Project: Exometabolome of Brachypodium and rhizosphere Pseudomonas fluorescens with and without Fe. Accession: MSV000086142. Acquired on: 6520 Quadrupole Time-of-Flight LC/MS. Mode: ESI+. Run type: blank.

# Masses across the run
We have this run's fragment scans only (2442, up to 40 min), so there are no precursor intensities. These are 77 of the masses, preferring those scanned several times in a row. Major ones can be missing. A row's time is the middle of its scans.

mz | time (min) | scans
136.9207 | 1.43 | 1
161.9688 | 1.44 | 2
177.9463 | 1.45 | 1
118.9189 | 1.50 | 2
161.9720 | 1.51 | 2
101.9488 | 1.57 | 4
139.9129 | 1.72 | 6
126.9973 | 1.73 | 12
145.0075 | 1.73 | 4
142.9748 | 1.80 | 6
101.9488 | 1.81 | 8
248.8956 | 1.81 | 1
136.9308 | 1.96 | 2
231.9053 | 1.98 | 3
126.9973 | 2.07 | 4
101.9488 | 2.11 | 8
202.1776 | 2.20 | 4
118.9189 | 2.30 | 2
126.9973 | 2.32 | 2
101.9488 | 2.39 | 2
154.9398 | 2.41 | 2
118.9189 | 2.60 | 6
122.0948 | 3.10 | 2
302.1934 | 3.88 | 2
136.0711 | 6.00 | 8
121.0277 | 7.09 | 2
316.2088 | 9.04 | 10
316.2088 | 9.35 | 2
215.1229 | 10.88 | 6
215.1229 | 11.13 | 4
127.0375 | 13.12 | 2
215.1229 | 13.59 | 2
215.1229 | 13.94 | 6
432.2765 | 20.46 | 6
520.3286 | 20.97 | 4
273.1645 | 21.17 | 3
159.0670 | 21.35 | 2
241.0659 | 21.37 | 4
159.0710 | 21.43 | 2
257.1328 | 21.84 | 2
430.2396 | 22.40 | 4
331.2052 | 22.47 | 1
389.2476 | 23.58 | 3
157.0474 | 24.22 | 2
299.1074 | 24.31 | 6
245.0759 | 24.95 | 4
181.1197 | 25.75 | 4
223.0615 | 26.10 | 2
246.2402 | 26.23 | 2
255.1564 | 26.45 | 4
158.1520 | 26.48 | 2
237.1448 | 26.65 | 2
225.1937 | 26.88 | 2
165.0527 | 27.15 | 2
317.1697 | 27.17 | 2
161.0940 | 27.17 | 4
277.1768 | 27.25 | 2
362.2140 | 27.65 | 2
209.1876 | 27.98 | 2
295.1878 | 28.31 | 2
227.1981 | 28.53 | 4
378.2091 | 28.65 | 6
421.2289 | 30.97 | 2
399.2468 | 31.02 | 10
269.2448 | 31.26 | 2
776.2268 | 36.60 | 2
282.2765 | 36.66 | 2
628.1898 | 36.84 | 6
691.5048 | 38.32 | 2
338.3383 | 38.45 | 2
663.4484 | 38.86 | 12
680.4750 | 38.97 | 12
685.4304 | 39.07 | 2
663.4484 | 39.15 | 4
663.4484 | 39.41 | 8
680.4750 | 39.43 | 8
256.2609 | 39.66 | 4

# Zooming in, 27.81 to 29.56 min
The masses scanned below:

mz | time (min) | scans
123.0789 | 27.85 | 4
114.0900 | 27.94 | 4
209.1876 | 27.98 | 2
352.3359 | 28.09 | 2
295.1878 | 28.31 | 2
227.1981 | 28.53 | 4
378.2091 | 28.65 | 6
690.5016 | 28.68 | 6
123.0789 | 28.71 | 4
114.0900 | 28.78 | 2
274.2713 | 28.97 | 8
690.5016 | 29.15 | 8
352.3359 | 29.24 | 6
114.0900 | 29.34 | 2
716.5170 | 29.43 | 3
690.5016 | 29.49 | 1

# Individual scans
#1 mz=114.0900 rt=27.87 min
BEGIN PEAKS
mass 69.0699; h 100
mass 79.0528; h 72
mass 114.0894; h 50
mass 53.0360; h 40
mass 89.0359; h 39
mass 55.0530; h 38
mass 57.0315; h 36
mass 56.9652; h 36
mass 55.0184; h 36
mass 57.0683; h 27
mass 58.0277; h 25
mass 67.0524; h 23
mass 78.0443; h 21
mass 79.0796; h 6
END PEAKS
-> Composition C6H12NO+; not identified further.
Fragment ions:
  55.0184: C3H3O+ loss of C3H9N
  55.0530: C4H7+ loss of C2H5NO
  57.0683: C4H9+ loss of C2H3NO
  58.0277: C2H4NO+ loss of C4H8
  69.0699: C5H9+ loss of CH3NO
  79.0528: C6H7+ loss of H2O + NH3
  114.0894: C6H12NO+ precursor

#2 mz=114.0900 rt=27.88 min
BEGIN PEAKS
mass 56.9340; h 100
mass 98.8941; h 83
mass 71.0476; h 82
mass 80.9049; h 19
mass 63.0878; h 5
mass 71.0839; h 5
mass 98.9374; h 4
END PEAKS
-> Best ion formula, uncertain: C6H12NO+. Some main peaks are unassigned, so the spectrum may be mixed.

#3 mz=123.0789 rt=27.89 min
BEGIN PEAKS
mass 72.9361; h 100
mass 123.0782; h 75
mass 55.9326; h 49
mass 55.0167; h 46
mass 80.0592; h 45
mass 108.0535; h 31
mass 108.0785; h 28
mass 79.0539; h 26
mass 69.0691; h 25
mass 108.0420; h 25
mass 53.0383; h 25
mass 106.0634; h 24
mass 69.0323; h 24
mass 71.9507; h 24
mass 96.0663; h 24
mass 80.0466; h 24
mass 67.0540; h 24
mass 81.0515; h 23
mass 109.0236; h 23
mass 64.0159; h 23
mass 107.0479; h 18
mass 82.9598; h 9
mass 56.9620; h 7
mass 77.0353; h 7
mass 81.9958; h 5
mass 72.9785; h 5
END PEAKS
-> Composition C8H11O+; not identified further. A better scan would help confirm this. Some main peaks are unassigned, so the spectrum may be mixed.

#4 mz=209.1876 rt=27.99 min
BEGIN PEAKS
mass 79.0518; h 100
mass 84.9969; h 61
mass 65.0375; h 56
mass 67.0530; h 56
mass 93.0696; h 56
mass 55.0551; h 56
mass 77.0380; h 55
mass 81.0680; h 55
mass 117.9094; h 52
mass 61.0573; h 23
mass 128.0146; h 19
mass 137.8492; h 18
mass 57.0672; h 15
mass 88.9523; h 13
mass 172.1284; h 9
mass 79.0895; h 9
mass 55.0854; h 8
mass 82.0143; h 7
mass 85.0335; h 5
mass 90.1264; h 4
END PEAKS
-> Best ion formula, uncertain: C14H25O+. Some main peaks are unassigned, so the spectrum may be mixed.

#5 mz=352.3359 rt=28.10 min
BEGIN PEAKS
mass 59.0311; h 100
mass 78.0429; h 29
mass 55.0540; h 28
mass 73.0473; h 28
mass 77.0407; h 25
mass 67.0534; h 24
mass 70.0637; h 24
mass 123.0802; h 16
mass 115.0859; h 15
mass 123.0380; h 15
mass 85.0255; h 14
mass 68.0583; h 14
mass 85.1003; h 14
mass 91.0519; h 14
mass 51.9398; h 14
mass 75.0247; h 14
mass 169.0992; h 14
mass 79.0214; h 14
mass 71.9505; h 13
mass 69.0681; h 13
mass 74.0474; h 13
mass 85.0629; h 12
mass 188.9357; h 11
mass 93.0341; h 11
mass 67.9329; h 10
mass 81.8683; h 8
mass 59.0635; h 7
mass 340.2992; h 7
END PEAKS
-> Low-mass fragments fit 123.0802 C8H11O+, 115.0859 C5H11N2O+, 85.1003 C6H13+, 70.0637 C4H8N+, 67.0534 C5H7+, 55.0540 C4H7+. Often a marker: 70.0637 (proline immonium); isomers are possible. Formula: undetermined. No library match.

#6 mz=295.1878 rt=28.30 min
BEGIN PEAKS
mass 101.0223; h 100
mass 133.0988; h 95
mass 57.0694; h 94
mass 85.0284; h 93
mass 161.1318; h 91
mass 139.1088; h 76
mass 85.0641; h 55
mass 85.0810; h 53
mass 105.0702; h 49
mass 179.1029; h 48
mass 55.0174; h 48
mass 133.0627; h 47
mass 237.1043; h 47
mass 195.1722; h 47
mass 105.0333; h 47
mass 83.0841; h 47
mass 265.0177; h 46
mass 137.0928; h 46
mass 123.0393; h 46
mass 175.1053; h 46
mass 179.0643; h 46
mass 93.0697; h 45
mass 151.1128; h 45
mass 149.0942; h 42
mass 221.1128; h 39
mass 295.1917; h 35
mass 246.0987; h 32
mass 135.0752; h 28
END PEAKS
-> Composition C17H27O4+; not identified further.

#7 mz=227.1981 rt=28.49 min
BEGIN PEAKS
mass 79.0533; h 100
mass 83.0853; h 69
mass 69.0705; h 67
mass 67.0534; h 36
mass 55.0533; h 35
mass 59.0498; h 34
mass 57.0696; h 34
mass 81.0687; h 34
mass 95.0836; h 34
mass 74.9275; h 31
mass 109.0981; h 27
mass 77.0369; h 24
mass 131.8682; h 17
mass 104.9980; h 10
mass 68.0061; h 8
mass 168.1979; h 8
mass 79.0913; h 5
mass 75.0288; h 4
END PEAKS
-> Probably FA 14:1, C14H26O2, as [M+H]+.
Fragment ions:
  55.0533: C4H7+
  57.0696: C4H9+
  67.0534: C5H7+
  77.0369: C6H5+
  79.0533: C6H7+
  81.0687: C6H9+
  83.0853: C6H11+

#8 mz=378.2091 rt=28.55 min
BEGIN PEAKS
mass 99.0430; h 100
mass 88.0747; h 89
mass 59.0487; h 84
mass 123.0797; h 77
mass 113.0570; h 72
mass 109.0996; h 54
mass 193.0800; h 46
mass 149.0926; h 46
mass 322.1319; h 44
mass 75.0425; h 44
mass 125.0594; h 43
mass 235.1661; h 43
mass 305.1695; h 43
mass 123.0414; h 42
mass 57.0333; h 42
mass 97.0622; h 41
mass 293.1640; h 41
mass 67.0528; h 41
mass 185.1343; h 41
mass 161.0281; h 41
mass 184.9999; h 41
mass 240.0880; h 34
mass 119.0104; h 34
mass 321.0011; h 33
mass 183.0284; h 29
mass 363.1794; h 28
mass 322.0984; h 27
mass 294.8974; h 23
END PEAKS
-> Best ion formula, uncertain: C17H32NO8+. This spectrum alone may not be enough to confirm it.

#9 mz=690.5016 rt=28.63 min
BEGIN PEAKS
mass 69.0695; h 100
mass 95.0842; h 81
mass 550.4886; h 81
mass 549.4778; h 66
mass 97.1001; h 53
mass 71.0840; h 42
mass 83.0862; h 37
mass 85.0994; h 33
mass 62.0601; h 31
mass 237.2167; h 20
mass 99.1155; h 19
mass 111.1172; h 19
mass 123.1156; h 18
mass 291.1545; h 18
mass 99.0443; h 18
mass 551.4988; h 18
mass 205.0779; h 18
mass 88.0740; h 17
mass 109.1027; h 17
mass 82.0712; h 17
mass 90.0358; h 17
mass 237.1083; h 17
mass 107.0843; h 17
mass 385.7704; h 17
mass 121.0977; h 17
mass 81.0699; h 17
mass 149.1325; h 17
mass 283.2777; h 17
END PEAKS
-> PE 32:1, C37H72NO8P, [M+H]+; phosphatidylethanolamine by its class-specific fragments.
Fragment ions:
  62.0601: C2H8NO+
  69.0695: C5H9+
  71.0840: C5H11+
  81.0699: C6H9+
  85.0994: C6H13+
  88.0740: C4H10NO+
  95.0842: C7H11+
  97.1001: C7H13+
  99.0443: C5H7O2+
  99.1155: C7H15+
  107.0843: C8H11+
  123.1156: C9H15+
  550.4886: C31H69NO4P+
  551.4988: C35H67O4+

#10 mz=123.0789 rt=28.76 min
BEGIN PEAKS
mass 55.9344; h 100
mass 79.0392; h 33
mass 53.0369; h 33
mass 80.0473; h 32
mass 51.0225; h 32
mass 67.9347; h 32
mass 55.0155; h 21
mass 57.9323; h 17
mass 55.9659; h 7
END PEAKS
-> Best ion formula, uncertain: C8H11O+. A better scan would help confirm this. Some main peaks are unassigned, so the spectrum may be mixed.

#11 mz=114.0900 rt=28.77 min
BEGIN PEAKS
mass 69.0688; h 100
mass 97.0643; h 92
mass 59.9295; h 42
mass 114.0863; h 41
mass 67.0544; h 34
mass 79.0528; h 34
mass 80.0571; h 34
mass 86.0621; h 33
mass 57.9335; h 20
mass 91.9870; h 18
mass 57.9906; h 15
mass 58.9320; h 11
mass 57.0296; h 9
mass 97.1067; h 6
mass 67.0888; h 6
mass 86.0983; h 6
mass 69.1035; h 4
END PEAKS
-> Composition C6H12NO+; not identified further.
Fragment ions:
  67.0544: C5H7+ loss of CH5NO
  69.0688: C5H9+ loss of CH3NO
  79.0528: C6H7+ loss of H2O + NH3
  97.0643: C6H9O+ loss of NH3

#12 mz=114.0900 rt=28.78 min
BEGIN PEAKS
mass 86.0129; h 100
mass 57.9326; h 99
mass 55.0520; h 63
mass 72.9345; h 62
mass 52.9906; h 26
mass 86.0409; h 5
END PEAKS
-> Composition C6H12NO+; not identified further. A better scan would help confirm this. Some main peaks are unassigned, so the spectrum may be mixed.

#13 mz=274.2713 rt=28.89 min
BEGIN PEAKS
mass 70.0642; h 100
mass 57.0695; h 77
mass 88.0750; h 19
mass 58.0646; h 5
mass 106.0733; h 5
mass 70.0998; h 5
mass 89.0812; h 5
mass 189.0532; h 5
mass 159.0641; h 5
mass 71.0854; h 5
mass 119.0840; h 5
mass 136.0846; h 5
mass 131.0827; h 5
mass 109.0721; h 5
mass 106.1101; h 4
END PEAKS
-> Composition C16H36NO2+; not identified further.
Fragment ions:
  57.0695: C4H9+
  71.0854: C5H11+

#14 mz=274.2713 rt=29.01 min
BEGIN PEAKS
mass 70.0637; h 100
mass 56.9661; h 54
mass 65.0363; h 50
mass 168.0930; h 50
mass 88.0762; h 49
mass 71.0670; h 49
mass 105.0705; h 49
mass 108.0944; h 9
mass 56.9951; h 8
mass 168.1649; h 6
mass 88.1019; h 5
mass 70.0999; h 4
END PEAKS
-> Best ion formula, uncertain: C16H36NO2+. A better scan would help confirm this. Some main peaks are unassigned, so the spectrum may be mixed.

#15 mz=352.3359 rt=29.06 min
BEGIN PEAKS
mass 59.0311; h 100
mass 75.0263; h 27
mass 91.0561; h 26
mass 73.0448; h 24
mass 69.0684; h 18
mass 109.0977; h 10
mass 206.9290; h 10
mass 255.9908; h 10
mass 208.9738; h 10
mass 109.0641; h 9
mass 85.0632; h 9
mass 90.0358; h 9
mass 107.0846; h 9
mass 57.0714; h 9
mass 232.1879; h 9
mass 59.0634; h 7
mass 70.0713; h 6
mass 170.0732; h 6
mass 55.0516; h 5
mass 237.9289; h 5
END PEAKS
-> Low-mass fragments fit 107.0846 C8H11+, 69.0684 C5H9+. Formula: undetermined. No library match.

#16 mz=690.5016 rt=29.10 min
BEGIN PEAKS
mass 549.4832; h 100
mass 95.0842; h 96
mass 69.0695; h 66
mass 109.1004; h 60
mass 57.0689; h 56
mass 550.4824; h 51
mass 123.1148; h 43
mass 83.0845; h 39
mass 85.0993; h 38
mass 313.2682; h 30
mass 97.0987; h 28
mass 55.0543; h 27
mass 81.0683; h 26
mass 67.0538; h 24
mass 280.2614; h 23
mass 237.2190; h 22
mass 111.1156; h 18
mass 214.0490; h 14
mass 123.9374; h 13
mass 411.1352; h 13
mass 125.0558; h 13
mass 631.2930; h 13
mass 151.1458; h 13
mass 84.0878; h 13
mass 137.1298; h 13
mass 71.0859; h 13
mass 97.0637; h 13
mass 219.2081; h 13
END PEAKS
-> PE 32:1, C37H72NO8P, [M+H]+; phosphatidylethanolamine by its class-specific fragments.
Fragment ions:
  55.0543: C4H7+
  57.0689: C4H9+
  67.0538: C5H7+
  69.0695: C5H9+
  71.0859: C5H11+
  81.0683: C6H9+
  83.0845: C6H11+
  95.0842: C7H11+
  97.0637: C6H9O+
  109.1004: C8H13+
  111.1156: C8H15+
  123.1148: C9H15+
  151.1458: C11H19+
  214.0490: C12H8NO3+
  219.2081: C16H27+
  237.2190: C16H29O+
  280.2614: C18H34NO+
  549.4832: C35H65O4+

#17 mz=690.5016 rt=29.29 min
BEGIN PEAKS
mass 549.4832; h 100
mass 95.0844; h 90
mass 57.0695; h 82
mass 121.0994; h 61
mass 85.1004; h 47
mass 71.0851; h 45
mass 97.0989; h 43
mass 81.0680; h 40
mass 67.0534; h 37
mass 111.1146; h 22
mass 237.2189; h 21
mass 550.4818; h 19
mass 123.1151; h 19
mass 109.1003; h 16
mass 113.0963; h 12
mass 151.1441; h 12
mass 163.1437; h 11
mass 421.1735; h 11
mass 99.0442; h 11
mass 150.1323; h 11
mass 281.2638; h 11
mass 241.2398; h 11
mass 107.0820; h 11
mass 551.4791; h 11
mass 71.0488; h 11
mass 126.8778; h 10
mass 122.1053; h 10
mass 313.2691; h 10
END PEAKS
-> phosphatidylethanolamine; PE 32:1; C37H72NO8P; [M+H]+.
Fragment ions:
  57.0695: C4H9+
  67.0534: C5H7+
  71.0488: C4H7O+
  71.0851: C5H11+
  85.1004: C6H13+
  95.0844: C7H11+
  99.0442: C5H7O2+
  109.1003: C8H13+
  121.0994: C9H13+
  123.1151: C9H15+
  237.2189: C16H29O+
  313.2691: C19H37O3+
  549.4832: C35H65O4+

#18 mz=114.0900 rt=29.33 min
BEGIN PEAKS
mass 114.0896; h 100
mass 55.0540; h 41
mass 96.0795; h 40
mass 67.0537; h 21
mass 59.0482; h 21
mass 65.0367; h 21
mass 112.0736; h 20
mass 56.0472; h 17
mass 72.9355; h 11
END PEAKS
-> Likely formula C6H11NO ([M+H]+, ion C6H12NO+).
Fragment ions:
  55.0540: C4H7+ loss of C2H5NO
  59.0482: C3H7O+ loss of C3H5N
  67.0537: C5H7+ loss of CH5NO
  96.0795: C6H10N+ loss of H2O
  114.0896: C6H12NO+ precursor

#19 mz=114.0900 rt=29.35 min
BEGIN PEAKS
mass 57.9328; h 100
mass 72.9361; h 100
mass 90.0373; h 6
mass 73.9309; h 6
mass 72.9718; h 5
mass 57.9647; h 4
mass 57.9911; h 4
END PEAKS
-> Composition C6H12NO+; not identified further. A better scan would help confirm this. Some main peaks are unassigned, so the spectrum may be mixed.

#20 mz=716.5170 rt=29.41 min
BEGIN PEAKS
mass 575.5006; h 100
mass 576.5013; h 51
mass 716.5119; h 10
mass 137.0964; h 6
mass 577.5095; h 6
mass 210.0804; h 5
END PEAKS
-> Fragments are those of a phosphatidylethanolamine. Mass fits PE 34:2, C39H74NO8P, as [M+H]+.
Fragment ions:
  575.5006: C37H67O4+
  716.5119: C39H75NO8P+ precursor

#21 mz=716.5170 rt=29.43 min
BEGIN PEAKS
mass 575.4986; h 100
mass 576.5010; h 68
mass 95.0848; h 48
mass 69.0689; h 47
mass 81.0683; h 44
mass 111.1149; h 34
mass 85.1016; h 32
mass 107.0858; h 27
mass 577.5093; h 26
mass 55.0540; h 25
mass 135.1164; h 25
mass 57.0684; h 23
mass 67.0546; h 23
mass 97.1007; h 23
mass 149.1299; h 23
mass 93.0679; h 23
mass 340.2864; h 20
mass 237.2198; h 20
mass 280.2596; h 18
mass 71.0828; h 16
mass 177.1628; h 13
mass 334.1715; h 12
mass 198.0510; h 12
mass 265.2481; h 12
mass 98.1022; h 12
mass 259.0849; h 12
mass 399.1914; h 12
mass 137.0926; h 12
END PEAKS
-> [M+H]+ of PE 34:2, C39H74NO8P (rule-based lipid annotation).
Fragment ions:
  55.0540: C4H7+
  57.0684: C4H9+
  67.0546: C5H7+
  69.0689: C5H9+
  81.0683: C6H9+
  95.0848: C7H11+
  97.1007: C7H13+
  111.1149: C8H15+
  135.1164: C10H15+
  177.1628: C13H21+
  198.0510: C5H13NO5P+
  237.2198: C16H29O+
  280.2596: C18H34NO+
  575.4986: C37H67O4+

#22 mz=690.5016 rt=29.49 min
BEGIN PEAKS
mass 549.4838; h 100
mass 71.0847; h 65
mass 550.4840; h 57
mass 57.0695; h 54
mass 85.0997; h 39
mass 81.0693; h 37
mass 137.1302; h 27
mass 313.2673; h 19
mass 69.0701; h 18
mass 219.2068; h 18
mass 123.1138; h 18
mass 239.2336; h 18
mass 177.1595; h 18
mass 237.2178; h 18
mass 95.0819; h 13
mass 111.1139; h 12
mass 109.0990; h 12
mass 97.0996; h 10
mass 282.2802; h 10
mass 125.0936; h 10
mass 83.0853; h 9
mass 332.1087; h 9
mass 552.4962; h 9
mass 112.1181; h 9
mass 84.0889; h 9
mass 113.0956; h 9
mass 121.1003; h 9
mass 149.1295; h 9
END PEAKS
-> [M+H]+ of PE 32:1, C37H72NO8P (rule-based lipid annotation).
Fragment ions:
  57.0695: C4H9+
  69.0701: C5H9+
  71.0847: C5H11+
  81.0693: C6H9+
  83.0853: C6H11+
  85.0997: C6H13+
  97.0996: C7H13+
  113.0956: C7H13O+
  121.1003: C9H13+
  237.2178: C16H29O+
  239.2336: C16H31O+
  549.4838: C35H65O4+
  552.4962: C34H66NO4+

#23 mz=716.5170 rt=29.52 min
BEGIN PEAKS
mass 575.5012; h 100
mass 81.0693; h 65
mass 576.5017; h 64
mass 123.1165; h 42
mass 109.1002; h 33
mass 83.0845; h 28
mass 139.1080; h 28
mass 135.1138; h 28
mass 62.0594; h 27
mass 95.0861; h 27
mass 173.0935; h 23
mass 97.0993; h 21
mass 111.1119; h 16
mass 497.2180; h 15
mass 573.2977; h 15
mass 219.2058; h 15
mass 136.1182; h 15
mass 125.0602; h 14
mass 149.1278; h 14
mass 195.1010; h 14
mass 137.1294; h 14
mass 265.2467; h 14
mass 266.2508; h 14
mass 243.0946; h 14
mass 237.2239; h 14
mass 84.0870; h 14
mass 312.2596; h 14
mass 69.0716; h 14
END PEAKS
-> Lipid: PE 34:2 (C39H74NO8P, [M+H]+).
Fragment ions:
  62.0594: C2H8NO+
  81.0693: C6H9+
  83.0845: C6H11+
  109.1002: C8H13+
  123.1165: C9H15+
  195.1010: C11H15O3+
  575.5012: C37H67O4+

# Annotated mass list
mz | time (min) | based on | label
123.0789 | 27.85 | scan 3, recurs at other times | probably C8H11O+ (the spectrum may be mixed) (perhaps background, or a peak's tail)
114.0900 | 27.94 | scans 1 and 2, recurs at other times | C6H12NO+ (perhaps background, or a peak's tail)
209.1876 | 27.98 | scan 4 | tentatively C14H25O+ (the spectrum may be mixed)
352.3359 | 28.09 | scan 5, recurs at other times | not assigned (perhaps background, or a peak's tail)
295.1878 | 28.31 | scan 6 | probably C17H27O4+
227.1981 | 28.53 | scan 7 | likely FA 14:1, C14H26O2 [M+H]+
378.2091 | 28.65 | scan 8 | tentatively C17H32NO8+
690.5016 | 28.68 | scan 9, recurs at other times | PE 32:1, C37H72NO8P [M+H]+ (perhaps background, or a peak's tail)
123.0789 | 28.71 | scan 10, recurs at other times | tentatively C8H11O+ (the spectrum may be mixed) (perhaps background, or a peak's tail)
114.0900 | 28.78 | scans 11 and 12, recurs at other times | C6H12NO+ (perhaps background, or a peak's tail)
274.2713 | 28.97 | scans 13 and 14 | C16H36NO2+
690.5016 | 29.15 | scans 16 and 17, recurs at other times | PE 32:1, C37H72NO8P [M+H]+ (perhaps background, or a peak's tail)
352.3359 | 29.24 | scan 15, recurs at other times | not assigned (perhaps background, or a peak's tail)
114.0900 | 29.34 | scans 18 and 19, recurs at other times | probably C6H11NO [M+H]+ (perhaps background, or a peak's tail)
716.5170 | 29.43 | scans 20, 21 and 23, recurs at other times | PE 34:2, C39H74NO8P [M+H]+ (perhaps background, or a peak's tail)
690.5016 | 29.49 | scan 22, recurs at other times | PE 32:1, C37H72NO8P [M+H]+ (perhaps background, or a peak's tail)